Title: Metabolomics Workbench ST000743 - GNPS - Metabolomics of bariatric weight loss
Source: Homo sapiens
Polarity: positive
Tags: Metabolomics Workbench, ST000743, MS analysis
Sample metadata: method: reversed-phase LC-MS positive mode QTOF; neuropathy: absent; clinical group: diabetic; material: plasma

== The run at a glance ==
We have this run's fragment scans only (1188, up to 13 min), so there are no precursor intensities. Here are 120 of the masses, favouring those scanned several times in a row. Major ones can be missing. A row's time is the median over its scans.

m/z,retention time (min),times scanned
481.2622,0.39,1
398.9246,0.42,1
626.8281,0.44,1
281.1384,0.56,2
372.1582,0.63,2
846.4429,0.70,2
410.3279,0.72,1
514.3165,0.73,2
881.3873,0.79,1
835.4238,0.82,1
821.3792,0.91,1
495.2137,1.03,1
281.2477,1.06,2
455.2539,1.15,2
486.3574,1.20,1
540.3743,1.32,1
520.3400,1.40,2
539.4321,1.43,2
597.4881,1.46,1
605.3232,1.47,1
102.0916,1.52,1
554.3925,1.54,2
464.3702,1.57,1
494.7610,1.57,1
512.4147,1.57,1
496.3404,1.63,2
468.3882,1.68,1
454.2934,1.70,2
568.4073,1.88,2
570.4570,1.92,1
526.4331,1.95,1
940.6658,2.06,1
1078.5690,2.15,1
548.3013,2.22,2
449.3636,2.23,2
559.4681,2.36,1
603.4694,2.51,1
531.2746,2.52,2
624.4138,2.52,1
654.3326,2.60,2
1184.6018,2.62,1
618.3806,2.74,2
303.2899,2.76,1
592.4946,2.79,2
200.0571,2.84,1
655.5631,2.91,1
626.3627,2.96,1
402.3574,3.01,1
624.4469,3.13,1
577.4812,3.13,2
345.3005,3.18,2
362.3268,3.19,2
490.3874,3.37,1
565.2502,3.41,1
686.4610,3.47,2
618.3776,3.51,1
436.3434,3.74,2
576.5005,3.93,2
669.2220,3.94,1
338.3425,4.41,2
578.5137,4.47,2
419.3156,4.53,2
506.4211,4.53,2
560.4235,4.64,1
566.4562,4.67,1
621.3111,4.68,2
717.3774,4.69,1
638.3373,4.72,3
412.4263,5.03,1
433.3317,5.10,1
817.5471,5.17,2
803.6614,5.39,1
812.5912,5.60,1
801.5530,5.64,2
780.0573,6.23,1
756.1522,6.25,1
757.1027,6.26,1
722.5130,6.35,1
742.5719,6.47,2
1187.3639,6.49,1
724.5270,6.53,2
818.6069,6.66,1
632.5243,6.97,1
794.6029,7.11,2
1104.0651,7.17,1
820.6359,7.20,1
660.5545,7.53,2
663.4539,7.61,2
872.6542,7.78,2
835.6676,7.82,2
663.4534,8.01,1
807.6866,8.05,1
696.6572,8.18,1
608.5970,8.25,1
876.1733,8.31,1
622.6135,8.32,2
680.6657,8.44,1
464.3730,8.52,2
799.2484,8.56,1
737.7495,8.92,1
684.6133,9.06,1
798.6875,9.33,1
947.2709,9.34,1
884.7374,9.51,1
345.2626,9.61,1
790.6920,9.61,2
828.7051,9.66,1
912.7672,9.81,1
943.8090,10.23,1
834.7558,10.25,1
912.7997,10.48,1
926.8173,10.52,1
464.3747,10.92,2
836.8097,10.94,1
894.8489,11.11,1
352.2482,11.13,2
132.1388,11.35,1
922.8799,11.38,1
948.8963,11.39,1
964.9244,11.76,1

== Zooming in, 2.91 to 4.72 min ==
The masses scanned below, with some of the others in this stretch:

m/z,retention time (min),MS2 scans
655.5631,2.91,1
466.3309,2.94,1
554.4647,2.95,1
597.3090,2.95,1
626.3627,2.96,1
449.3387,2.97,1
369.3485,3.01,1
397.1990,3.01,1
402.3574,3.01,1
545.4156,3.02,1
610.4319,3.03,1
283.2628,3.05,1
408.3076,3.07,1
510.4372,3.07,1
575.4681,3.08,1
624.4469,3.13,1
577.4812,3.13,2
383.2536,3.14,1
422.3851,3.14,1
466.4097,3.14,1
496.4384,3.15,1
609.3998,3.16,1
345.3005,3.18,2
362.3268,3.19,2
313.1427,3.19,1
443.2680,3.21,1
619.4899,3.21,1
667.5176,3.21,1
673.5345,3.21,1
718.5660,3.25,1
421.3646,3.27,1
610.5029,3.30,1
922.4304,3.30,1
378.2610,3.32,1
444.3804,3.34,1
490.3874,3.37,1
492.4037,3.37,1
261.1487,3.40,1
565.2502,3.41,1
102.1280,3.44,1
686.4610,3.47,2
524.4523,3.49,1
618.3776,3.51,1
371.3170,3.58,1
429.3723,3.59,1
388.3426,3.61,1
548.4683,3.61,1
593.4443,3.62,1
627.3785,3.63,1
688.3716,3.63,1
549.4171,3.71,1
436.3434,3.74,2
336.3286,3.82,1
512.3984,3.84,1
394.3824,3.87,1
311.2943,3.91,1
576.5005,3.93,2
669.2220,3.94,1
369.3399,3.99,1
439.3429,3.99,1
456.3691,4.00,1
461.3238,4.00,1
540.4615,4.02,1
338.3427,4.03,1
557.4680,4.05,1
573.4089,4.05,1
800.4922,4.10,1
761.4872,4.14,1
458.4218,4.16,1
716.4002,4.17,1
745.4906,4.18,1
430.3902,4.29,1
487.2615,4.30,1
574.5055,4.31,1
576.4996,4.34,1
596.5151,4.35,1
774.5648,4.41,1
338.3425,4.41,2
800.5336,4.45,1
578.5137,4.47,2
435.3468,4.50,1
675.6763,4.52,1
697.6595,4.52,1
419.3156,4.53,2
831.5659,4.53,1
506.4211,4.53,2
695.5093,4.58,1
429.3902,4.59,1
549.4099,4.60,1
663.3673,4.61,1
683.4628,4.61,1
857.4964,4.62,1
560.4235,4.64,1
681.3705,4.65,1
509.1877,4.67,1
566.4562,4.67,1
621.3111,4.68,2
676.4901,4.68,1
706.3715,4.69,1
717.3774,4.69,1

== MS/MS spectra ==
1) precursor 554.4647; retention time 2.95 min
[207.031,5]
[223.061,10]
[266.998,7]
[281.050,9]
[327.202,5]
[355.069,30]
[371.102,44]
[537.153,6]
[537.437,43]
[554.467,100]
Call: Neutral losses: NH3 to 537.437.

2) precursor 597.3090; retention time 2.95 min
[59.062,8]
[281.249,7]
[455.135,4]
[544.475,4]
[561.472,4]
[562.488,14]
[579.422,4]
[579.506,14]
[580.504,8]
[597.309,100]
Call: Unknown.

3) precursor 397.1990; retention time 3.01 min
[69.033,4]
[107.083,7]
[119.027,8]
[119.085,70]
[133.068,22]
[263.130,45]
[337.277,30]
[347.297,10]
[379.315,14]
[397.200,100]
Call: Fragments with one fitting formula: 119.085 C9H11+.

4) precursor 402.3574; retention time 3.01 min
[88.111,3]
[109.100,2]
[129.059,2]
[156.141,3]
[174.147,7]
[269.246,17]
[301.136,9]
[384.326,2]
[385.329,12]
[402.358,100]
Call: Neutral losses: NH3 to 385.329. Fragments with one fitting formula: 109.100 C8H13+, 88.111 C5H14N+.

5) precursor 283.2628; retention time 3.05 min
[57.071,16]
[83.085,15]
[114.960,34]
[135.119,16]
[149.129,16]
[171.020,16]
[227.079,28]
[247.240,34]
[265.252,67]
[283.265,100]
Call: Neutral losses: H2O to 265.252. The ion is C18H35O2+. Possibly formed in the source.

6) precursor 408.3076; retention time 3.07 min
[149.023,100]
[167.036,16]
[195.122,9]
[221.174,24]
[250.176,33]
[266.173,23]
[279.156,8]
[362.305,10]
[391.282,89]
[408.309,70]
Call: Neutral losses: NH3 to 391.282. Likely formula C24H38O4 ([M+NH4]+, ion C24H42NO4+).

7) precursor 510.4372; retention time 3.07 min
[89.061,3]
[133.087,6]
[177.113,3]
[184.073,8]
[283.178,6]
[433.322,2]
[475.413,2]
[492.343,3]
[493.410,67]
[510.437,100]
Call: Neutral losses: NH3 to 493.410. Tentatively CCCCCCCCCCCCCCCOCCOCCOCCOCCOCCOCCO or a related isomer (C27H56O7, [M+NH4]+). Class: Organooxygen compounds.

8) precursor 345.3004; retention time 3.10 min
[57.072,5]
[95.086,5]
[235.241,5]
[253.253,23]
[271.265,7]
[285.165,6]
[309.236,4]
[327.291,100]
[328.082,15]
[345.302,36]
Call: Neutral losses: H2O to 327.291. A weak lead: MG 17:0, C20H40O4, [M+H]+.

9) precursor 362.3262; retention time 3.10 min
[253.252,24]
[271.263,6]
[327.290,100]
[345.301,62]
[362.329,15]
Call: Appears at about the same time as scan 8, and together they fit one molecule, C20H40O4, as [M+H]+ there and [M+NH4]+ here. Neutral losses: H2O + NH3 to 327.290. Likely the lipid MG 17:0 (C20H40O4, [M+NH4]+).

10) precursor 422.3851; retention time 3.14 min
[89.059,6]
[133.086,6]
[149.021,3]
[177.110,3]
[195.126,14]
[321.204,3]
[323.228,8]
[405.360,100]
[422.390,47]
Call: Neutral losses: NH3 to 405.360. Fragments with one fitting formula: 133.086 C6H13O3+, 89.059 C4H9O2+.

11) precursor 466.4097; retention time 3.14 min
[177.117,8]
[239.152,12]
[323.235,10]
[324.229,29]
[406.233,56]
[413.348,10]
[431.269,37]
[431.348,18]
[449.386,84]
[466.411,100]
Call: Ion formula probably C25H56NO6+.

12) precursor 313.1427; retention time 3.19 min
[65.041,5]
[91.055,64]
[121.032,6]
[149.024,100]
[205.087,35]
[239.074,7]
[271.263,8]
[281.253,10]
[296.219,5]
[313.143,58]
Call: Fragments with one fitting formula: 91.055 C7H7+. Tentative formulas, best first: C19H21O4+, score 0.68.

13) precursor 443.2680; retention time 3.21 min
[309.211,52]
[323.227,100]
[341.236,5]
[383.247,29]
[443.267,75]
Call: Neutral losses: C2H4O2 to 383.247. Tentative formulas, best first: C20H45O6P2+, score 0.11.

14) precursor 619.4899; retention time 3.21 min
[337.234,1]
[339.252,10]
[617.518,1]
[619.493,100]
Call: Ion formula probably C36H68NaO6+.

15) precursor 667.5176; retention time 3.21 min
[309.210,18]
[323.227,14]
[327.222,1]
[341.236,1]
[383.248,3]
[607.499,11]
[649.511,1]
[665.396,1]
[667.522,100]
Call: Neutral losses: C2H4O2 to 607.499. Tentative formulas, best first: C36H77O6P2+, score 0.53; C38H72N2O5P+, score 0.28. Top candidate: [M+H]+ of C36H76O6P2.

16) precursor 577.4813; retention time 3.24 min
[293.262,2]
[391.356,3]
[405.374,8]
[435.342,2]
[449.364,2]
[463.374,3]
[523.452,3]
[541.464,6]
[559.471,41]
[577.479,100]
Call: Ion formula probably C36H65O5+.

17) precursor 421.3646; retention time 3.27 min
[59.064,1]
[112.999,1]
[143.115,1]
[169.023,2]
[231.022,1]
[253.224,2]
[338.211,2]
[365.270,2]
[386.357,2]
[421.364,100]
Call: Ion formula probably C25H50NaO3+. Another ion of the same compound would help confirm this.

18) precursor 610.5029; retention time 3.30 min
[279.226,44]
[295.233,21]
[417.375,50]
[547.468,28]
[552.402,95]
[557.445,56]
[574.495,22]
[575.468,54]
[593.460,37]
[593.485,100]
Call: Neutral losses: H2O + NH3 to 575.468. Ion formula probably C36H68NO6+.

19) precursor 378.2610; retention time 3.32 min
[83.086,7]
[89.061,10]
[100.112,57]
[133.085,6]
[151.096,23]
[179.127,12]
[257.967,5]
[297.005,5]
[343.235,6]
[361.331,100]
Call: Fragments with one fitting formula: 100.112 C6H14N+, 89.061 C4H9O2+, 83.086 C6H11+.

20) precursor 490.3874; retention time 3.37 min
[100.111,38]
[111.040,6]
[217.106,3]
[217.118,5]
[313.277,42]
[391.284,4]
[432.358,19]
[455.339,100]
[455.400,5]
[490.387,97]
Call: Likely formula C30H51NO4 ([M+H]+, ion C30H52NO4+).

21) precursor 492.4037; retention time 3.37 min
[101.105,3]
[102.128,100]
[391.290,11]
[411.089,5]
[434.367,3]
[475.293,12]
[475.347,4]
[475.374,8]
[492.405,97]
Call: Ion formula probably C30H54NO4+. A better scan would help confirm this.

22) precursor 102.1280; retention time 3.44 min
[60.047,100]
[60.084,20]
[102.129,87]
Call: Ion formula probably C6H16N+.

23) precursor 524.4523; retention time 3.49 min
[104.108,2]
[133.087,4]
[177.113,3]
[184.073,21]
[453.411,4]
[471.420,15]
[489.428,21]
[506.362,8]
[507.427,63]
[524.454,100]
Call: Neutral losses: NH3 to 507.427. Fragments with one fitting formula: 133.087 C6H13O3+.

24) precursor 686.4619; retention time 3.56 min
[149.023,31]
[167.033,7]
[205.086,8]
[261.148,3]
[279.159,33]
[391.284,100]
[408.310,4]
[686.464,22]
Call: Ion formula probably C40H64NO8+. Another ion of the same compound would help confirm this.

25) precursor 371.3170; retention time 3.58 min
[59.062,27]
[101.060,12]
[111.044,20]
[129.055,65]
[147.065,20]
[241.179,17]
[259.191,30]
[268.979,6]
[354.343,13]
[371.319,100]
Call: Fragments with one fitting formula: 129.055 C6H9O3+, 111.044 C6H7O2+, 101.060 C5H9O2+.

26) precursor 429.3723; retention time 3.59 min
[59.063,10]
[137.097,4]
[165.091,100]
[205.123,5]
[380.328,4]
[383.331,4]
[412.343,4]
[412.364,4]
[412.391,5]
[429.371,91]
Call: Ion formula probably C29H49O2+.
Chance of each structure for C29H48O2 [M+H]+: Cc1c(C)c2c(c(C)c1O)CCC(C)(C=CCC(C)CCCC(C)CCCC(C)C)O2, p=0.26 | C=C(C)C(CCC(C)CCCC(C)C)CCC1(C)CCc2c(C)c(O)c(C)c(C)c2O1, p=0.03 | Cc1c(C)c2c(c(C)c1O)CCC(C)(CCCC(C)CCCC(C)CCC1CC1C)O2, p=0.03 | none of these, p=0.68

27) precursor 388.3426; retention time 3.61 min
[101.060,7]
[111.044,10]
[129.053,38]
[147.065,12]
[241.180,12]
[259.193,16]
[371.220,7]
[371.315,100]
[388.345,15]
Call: Neutral losses: NH3 to 371.315. Ion formula probably C22H46NO4+. The call may need more than this one scan.
Chance of each structure for C22H42O4 [M+NH4]+: Dioctyl adipate, CCCCCCCCOC(=O)CCCCC(=O)OCCCCCCCC, p=0.20 | Di(2-ethylhexyl) adipate, CCCCC(CC)COC(=O)CCCCC(=O)OCC(CC)CCCC, p=0.04 | none of these, p=0.76

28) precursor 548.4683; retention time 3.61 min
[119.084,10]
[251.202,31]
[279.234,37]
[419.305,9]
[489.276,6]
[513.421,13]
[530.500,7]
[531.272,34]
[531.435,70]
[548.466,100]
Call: No annotation.

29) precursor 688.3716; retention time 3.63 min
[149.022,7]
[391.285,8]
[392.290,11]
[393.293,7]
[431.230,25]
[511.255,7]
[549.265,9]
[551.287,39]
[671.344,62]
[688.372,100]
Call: Neutral losses: NH3 to 671.344. Tentative formulas, best first: C41H49F3N3O3+, score 0.29.

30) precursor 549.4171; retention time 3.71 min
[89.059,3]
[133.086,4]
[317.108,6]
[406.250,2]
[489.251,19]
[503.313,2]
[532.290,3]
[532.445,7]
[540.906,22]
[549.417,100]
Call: Fragments with one fitting formula: 133.086 C6H13O3+, 89.059 C4H9O2+.

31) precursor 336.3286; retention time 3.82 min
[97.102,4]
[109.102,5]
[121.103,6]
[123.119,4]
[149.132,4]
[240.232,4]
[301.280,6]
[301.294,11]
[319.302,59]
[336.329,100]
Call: Neutral losses: NH3 to 319.302. Fragments with one fitting formula: 109.102 C8H13+.

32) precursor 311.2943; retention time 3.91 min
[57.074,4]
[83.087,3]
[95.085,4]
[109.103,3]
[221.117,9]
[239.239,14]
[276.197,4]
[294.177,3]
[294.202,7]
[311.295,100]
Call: The ion is C20H39O2+. A better scan would help confirm this.

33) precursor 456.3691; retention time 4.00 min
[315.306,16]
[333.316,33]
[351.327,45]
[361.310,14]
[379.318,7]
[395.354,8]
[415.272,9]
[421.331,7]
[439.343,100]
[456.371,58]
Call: Likely formula C26H46O5 ([M+NH4]+, ion C26H50NO5+).
Chance of each structure for C26H46O5 [M+NH4]+: CCCCCCCCCCCCCCCCCC=C1CC(CO)(COC(C)=O)OC1=O, p=0.46 | none of these, p=0.54

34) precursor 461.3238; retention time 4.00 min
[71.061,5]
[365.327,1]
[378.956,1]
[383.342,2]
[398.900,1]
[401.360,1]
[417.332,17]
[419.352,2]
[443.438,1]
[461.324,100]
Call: Elutes with scan 33, and together they fit one molecule, C26H46O5, as [M+NH4]+ there and [M+Na]+ here. The ion is then C26H46NaO5+.

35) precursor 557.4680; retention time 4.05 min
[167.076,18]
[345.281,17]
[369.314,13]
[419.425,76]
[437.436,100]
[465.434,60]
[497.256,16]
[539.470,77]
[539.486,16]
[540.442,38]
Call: Neutral losses: NH3 to 540.442.

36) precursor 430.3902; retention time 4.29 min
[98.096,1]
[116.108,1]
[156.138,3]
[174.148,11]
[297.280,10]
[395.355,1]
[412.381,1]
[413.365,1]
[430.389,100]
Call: The ion is C25H52NO4+. Class: Fatty Acyls.

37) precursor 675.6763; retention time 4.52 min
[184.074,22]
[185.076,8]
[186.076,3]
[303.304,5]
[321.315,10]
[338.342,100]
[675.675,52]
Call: The ion is C44H87N2O2+.

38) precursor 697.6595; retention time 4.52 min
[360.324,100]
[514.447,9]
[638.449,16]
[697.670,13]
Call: Ion formula probably C44H86N2NaO2+.

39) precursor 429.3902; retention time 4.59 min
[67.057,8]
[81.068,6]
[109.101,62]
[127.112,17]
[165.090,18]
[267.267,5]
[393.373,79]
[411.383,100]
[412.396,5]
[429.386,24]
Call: Fragments with one fitting formula: 127.112 C8H15O+, 109.101 C8H13+.

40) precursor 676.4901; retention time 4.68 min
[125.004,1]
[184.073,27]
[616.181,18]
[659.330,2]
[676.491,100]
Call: Fragments are those of a phosphatidylcholine. Mass fits PC 28:1, C36H70NO8P, as [M+H]+.

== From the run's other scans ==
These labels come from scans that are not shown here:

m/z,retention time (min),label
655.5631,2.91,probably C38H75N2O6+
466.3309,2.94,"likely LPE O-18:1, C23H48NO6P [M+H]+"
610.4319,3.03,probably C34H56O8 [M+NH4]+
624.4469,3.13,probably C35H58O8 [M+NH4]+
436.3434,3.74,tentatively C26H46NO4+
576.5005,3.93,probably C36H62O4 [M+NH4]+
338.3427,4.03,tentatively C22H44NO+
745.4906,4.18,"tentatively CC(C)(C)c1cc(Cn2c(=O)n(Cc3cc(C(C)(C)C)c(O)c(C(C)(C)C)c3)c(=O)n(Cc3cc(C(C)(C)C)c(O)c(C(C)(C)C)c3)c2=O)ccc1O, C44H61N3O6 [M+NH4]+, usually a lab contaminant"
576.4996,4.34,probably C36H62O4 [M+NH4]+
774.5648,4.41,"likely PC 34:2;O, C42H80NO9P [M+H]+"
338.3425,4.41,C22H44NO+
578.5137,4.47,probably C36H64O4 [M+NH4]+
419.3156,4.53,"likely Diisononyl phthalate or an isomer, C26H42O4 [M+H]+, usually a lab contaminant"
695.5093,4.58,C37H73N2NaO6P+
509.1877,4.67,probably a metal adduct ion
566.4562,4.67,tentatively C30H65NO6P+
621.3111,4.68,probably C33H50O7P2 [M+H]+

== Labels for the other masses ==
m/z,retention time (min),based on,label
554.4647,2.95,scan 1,unknown
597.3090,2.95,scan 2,unknown
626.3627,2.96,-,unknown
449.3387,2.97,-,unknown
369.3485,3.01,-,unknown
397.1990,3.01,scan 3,unknown
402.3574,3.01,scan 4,unknown
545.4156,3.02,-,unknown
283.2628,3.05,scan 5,probably C18H35O2+
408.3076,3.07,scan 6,probably C24H38O4 [M+NH4]+
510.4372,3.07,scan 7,"tentatively CCCCCCCCCCCCCCCOCCOCCOCCOCCOCCOCCO or an isomer, C27H56O7 [M+NH4]+, usually a lab contaminant"
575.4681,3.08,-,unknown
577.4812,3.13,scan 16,tentatively C36H65O5+
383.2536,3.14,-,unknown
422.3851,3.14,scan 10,unknown
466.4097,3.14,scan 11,tentatively C25H56NO6+
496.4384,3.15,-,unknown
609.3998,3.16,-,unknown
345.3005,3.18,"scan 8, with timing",probably [M+H]+ of the molecule that gives 362.3268 (likely MG 17:0)
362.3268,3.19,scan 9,"likely MG 17:0, C20H40O4 [M+NH4]+"
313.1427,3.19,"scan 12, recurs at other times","unknown (perhaps background, or a peak's tail)"
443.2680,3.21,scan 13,unknown
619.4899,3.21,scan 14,tentatively C36H68NaO6+
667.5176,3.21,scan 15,unknown
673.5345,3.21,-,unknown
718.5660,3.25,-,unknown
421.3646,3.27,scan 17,tentatively C25H50NaO3+
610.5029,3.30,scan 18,tentatively C36H68NO6+
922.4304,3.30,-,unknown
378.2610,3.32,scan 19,unknown
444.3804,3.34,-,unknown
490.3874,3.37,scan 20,probably C30H51NO4 [M+H]+
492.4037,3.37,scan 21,tentatively C30H54NO4+
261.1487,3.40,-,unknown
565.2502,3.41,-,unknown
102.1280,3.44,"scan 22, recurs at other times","tentatively C6H16N+ (perhaps background, or a peak's tail)"
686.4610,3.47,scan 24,tentatively C40H64NO8+
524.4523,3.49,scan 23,unknown
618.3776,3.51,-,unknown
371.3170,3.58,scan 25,unknown
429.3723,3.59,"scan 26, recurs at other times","tentatively C29H49O2+ (perhaps background, or a peak's tail)"
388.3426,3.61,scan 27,tentatively C22H46NO4+
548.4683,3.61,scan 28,unknown
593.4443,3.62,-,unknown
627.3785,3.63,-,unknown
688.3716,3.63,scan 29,unknown
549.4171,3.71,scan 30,unknown
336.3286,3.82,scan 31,unknown
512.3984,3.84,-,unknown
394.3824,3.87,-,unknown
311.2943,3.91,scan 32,probably C20H39O2+
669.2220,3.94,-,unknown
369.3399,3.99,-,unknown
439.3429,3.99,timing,probably [M+H]+ of the molecule that gives 456.3691 (C26H46O5)
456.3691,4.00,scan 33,probably C26H46O5 [M+NH4]+
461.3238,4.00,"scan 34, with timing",probably [M+Na]+ of the molecule that gives 456.3691 (C26H46O5)
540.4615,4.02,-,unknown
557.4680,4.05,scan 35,unknown
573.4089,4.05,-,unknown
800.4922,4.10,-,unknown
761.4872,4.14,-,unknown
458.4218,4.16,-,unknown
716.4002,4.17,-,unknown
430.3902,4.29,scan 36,C25H52NO4+
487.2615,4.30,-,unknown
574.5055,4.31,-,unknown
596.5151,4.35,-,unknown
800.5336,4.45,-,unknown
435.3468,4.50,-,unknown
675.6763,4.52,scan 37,C44H87N2O2+
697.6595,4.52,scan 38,tentatively C44H86N2NaO2+
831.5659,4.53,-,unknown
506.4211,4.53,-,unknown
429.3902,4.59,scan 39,unknown
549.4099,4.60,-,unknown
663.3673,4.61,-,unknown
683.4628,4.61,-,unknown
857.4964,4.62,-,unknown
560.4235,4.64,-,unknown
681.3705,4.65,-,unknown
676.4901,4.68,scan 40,"PC 28:1, C36H70NO8P [M+H]+"
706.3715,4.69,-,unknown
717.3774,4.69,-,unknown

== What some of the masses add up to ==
- At 3.19 min, 2 masses probably come from one molecule, likely MG 17:0 (C20H40O4): 362.3268 [M+NH4]+ and 345.3005 [M+H]+.
- At 4.00 min, 3 masses probably come from one molecule, C26H46O5: 456.3691 [M+NH4]+, 439.3429 [M+H]+ and 461.3238 [M+Na]+.